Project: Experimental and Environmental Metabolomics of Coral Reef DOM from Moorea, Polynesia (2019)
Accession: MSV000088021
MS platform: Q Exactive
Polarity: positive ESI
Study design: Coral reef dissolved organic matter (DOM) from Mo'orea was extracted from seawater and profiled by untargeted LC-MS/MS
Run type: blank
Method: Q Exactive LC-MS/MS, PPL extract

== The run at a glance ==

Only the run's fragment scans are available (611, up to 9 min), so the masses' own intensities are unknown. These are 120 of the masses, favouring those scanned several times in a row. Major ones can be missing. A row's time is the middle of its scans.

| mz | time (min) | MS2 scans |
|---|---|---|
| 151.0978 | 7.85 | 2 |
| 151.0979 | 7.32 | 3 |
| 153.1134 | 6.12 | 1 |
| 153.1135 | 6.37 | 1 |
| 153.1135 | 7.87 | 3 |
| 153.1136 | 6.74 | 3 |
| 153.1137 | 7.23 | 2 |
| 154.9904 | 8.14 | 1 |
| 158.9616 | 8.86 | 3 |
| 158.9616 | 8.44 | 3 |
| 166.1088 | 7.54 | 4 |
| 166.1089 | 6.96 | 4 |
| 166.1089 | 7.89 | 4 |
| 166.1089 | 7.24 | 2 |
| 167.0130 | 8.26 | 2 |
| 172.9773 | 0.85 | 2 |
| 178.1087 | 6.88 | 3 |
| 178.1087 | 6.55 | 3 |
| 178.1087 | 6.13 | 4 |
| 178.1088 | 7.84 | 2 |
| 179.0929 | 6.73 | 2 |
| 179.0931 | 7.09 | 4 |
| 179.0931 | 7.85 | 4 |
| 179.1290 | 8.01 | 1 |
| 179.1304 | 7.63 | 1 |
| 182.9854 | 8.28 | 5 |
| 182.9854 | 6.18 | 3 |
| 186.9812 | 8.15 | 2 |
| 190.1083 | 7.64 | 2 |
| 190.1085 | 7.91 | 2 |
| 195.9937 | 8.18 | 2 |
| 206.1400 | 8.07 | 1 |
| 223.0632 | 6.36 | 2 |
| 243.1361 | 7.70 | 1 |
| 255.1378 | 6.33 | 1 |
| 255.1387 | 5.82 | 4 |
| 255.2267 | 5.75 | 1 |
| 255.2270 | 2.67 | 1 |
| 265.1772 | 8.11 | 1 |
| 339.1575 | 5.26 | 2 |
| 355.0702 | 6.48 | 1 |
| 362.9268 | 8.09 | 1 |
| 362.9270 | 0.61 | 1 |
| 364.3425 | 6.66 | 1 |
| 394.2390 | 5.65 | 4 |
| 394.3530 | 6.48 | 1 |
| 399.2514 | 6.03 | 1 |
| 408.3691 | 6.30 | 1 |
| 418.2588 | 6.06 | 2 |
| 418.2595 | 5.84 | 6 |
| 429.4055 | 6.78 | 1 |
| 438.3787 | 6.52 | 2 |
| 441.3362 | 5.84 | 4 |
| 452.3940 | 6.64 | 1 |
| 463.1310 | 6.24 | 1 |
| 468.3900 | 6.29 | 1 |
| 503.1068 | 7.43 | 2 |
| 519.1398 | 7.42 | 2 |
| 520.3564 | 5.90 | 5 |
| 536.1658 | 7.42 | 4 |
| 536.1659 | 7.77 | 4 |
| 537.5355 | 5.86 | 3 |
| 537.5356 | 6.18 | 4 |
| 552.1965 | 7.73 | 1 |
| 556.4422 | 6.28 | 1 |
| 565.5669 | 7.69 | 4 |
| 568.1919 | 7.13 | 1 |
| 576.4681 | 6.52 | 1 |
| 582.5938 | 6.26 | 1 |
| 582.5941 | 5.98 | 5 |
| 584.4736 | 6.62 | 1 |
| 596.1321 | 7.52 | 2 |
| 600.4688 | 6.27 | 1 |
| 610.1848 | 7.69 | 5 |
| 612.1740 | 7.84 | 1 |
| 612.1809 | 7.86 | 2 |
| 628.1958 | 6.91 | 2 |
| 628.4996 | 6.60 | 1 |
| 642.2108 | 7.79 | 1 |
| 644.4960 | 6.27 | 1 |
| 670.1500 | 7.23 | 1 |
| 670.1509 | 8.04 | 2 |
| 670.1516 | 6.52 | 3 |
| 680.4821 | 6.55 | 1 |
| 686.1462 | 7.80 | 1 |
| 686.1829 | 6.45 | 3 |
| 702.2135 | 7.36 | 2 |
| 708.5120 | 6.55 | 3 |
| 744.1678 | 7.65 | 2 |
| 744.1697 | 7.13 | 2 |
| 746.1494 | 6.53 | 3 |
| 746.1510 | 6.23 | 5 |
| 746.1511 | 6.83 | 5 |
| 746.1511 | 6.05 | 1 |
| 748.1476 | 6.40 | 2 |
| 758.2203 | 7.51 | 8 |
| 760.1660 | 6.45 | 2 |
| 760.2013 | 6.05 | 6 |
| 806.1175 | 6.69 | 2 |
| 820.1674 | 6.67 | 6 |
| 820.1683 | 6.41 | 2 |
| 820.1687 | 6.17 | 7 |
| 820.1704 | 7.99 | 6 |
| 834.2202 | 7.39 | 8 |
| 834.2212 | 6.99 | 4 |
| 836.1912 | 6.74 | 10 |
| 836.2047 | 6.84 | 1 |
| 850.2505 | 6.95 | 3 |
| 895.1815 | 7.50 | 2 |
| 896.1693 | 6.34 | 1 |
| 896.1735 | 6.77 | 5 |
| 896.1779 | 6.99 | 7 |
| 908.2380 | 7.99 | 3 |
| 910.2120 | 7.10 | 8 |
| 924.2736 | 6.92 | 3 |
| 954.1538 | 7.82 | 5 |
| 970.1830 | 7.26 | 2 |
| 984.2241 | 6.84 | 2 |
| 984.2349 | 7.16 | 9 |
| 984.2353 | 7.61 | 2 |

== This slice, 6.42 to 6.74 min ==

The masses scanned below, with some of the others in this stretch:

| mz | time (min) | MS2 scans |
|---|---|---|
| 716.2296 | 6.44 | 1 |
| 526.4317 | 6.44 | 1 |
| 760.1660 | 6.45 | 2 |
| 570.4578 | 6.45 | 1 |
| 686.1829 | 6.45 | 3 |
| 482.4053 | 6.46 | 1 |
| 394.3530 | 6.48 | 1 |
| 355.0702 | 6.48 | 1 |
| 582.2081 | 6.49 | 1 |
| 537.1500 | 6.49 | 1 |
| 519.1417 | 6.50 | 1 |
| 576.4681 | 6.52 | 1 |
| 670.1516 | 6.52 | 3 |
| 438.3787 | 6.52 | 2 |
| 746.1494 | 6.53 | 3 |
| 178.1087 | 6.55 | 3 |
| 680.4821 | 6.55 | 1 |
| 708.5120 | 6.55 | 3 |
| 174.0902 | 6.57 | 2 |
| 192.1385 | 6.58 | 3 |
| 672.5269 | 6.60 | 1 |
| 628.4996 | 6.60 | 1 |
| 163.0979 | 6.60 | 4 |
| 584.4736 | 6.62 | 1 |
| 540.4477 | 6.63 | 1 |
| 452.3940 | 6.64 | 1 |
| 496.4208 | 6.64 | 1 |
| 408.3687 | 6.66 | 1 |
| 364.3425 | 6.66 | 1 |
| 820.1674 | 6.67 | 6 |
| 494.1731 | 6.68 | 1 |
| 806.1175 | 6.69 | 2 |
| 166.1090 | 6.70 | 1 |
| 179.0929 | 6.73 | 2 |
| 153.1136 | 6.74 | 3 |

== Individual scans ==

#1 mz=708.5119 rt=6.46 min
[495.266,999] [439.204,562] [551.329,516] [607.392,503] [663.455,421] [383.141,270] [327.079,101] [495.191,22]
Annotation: Candidate ion formulas, none certain: C44H71NO4P+ 0.22. Precursor loses C2H7N to 663.455.

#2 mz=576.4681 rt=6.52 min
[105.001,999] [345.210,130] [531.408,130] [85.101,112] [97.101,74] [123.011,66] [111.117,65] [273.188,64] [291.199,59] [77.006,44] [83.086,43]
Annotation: Ion C32H66NO5S+, likely [M+NH4]+ of C32H62O5S; structure open. Confidence 0.95.
Peaks: 531.408 = C30H59O5S+ (loss of C2H7N) | 291.199 = C15H31O3S+ | 273.188 = C15H29O2S+ | 123.011 = C3H7O3S+ | 111.117 = C8H15+ | 105.001 = C3H5O2S+ | 97.101 = C7H13+ | 85.101 = C6H13+ | 83.086 = C6H11+ | 77.006 = C2H5OS+

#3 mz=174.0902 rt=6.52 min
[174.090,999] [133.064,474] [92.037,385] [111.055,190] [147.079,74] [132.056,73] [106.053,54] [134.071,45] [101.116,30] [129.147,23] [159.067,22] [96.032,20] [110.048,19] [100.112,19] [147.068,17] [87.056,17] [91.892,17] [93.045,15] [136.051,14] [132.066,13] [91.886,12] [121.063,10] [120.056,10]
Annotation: Precursor loses HCN to 147.079. By mass alone: 134.071 C7H8N3+, 132.056 C7H6N3+.

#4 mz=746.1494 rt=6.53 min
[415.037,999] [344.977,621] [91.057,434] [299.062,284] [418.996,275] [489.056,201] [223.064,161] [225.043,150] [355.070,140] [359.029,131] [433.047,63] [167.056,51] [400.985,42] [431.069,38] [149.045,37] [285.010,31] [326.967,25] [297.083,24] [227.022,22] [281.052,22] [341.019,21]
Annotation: Likely siloxane background ion. Confidence 0.95.

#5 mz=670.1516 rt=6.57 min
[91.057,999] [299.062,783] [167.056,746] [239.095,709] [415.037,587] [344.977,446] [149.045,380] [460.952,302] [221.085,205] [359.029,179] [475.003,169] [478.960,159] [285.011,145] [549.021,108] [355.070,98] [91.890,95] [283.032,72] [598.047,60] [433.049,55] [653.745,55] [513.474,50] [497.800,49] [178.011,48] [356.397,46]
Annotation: Likely siloxane background ion. Confidence 0.95.

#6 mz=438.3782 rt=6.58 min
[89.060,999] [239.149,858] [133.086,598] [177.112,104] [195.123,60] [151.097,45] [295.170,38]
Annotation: Ion C23H52NO6+, likely [M+NH4]+ of C23H48O6; structure open. Confidence 0.89.
Possible structures for C23H48O6 [M+NH4]+ (probability): 2-[2-[2-[2-(2-tridecoxyethoxy)ethoxy]ethoxy]ethoxy]ethanol, CCCCCCCCCCCCCOCCOCCOCCOCCOCCO 0.20 | CCCCCCCCCCCC(C)OCCOCCOCCOCCOCCO (in silico) 0.11 | something else 0.69
Peaks: 239.149 = C10H23O6+ | 195.123 = C8H19O5+ | 151.097 = C6H15O4+

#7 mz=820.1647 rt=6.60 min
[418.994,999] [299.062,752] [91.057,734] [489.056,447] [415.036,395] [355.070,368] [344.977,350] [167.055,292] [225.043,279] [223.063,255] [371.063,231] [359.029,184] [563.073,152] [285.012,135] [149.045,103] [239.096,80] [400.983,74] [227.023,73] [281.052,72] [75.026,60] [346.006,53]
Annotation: Likely siloxane background ion. Confidence 0.95.

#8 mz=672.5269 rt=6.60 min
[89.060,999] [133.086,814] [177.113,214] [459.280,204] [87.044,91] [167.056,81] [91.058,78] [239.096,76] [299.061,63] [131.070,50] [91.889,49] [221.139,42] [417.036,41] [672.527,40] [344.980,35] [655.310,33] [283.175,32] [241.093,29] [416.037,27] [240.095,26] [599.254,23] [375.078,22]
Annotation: Ion C34H74NO11+, likely [M+NH4]+ of C34H70O11; structure open. Confidence 0.90. Likely class: Organooxygen compounds.
Possible structures for C34H70O11 [M+NH4]+ (probability): CCCCCCCCCCCCCCOCCOCCOCCOCCOCCOCCOCCOCCOCCOCCO 0.28 | CCCCCCCCCCCCC(C)OCCOCCOCCOCCOCCOCCOCCOCCOCCOCCO (in silico) 0.05 | something else 0.67
Peaks: 672.527 = precursor | 459.280 = C20H43O11+ | 221.139 = C10H21O5+ | 177.113 = C8H17O4+ | 167.056 = C5H11O6+ | 133.086 = C6H13O3+ | 131.070 = C6H11O3+ | 89.060 = C4H9O2+ | 87.044 = C4H7O2+

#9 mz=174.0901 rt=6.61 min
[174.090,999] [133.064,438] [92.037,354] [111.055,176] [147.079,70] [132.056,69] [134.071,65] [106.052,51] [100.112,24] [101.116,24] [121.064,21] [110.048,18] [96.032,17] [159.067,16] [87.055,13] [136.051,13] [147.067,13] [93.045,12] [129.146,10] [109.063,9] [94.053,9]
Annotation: Precursor loses HCN to 147.079. By mass alone: 134.071 C7H8N3+, 132.056 C7H6N3+, 100.112 C6H14N+.

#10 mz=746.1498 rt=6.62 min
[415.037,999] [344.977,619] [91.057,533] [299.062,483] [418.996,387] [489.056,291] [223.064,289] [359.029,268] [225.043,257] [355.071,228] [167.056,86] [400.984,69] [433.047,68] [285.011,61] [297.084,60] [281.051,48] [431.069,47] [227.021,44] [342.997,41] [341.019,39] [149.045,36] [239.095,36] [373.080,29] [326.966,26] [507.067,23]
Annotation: Likely siloxane background ion. Confidence 0.95.

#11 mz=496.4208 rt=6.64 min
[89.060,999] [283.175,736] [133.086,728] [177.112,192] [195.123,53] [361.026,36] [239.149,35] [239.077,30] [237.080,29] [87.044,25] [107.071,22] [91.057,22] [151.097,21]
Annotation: Ion C26H58NO7+, likely [M+NH4]+ of C26H54O7; structure open. Confidence 0.92. Likely class: Organooxygen compounds.
Peaks: 283.175 = C12H27O7+ | 195.123 = C8H19O5+

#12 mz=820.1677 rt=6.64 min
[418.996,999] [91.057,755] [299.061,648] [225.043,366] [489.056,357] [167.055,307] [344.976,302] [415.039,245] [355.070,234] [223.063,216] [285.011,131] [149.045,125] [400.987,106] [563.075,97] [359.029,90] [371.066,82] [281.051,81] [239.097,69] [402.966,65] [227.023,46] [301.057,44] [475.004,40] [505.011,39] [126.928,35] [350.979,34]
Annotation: Likely siloxane background ion. Confidence 0.95.

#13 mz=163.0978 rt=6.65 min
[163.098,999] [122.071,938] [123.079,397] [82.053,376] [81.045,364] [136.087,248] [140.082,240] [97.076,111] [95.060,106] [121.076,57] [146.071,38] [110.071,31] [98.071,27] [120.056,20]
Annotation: The ion is C8H11N4+. Confidence 1.00.
Peaks: 163.098 = precursor | 146.071 = C8H8N3+ (loss of NH3) | 136.087 = C7H10N3+ (loss of HCN) | 123.079 = C6H9N3+• | 122.071 = C6H8N3+ (loss of C2H3N) | 121.076 = C7H9N2+ (loss of CH2N2) | 97.076 = C5H9N2+ (loss of C3H2N2) | 95.060 = C5H7N2+ (loss of C3H4N2) | 81.045 = C4H5N2+ (loss of C4H6N2)

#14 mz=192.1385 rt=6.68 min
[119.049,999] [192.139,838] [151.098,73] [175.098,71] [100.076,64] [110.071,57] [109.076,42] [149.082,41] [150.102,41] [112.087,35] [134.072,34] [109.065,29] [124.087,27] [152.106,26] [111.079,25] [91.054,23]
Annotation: The ion is C12H18NO+. Confidence 1.00.
Peaks: 192.139 = precursor | 119.049 = C8H7O+ (loss of C4H11N) | 100.076 = C5H10NO+ (loss of C7H8)

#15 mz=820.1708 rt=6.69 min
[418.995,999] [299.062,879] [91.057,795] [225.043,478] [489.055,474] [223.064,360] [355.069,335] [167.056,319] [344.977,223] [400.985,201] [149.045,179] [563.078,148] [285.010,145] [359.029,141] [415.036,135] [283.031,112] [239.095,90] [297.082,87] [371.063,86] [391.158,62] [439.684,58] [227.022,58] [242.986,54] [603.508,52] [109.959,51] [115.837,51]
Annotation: Likely siloxane background ion. Confidence 0.95.

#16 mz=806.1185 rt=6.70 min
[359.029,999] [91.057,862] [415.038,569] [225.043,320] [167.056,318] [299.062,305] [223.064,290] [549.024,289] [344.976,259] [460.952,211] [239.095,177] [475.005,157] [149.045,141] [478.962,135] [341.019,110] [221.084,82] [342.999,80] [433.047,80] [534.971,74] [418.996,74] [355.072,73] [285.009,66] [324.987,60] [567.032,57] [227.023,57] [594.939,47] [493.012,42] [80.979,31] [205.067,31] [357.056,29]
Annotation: Likely siloxane background ion. Confidence 0.95.

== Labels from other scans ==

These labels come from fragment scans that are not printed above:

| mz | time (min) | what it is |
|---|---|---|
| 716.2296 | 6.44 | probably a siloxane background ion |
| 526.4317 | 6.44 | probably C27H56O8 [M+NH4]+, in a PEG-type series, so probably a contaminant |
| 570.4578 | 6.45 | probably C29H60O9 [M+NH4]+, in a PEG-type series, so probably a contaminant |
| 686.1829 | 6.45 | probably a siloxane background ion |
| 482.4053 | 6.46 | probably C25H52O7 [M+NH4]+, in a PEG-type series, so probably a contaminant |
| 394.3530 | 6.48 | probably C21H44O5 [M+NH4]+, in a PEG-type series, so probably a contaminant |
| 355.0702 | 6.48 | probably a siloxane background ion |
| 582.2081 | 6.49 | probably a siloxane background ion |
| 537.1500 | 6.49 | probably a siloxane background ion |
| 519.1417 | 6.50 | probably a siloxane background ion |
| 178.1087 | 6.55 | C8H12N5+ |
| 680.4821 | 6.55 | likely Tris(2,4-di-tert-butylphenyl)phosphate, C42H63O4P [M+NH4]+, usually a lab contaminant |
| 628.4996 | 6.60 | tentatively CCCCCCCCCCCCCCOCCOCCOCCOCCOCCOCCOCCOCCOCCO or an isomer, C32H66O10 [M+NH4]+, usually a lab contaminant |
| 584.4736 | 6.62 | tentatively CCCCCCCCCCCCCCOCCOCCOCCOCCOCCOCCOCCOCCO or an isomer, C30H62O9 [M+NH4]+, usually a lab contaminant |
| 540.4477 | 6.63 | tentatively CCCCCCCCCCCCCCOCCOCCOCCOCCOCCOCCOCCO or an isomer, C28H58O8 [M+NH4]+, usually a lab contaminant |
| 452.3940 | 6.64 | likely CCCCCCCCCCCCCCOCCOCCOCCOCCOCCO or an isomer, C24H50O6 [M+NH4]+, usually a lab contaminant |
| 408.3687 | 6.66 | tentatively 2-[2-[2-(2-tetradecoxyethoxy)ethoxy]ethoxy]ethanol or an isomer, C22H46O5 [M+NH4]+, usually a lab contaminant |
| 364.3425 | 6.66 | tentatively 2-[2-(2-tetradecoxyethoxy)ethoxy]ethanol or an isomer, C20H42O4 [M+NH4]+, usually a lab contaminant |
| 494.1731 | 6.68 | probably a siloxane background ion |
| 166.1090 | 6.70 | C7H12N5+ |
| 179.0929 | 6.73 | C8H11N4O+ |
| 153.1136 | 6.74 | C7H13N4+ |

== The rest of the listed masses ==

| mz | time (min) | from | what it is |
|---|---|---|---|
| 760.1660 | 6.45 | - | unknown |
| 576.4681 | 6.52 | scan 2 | probably C32H62O5S [M+NH4]+ |
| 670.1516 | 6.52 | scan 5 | probably a siloxane background ion |
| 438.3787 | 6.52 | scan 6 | probably C23H48O6 [M+NH4]+, in a PEG-type series, so probably a contaminant |
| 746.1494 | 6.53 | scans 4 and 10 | probably a siloxane background ion |
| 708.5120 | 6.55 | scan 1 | unknown |
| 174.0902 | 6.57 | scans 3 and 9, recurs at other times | unknown (perhaps background, or a peak's tail) |
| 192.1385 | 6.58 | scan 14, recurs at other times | C12H18NO+ (perhaps background, or a peak's tail) |
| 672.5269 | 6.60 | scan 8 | probably C34H70O11 [M+NH4]+, in a PEG-type series, so probably a contaminant |
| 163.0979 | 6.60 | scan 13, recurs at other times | C8H11N4+ (perhaps background, or a peak's tail) |
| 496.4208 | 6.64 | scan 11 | probably C26H54O7 [M+NH4]+, in a PEG-type series, so probably a contaminant |
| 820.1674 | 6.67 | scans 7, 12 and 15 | probably a siloxane background ion |
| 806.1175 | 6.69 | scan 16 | probably a siloxane background ion |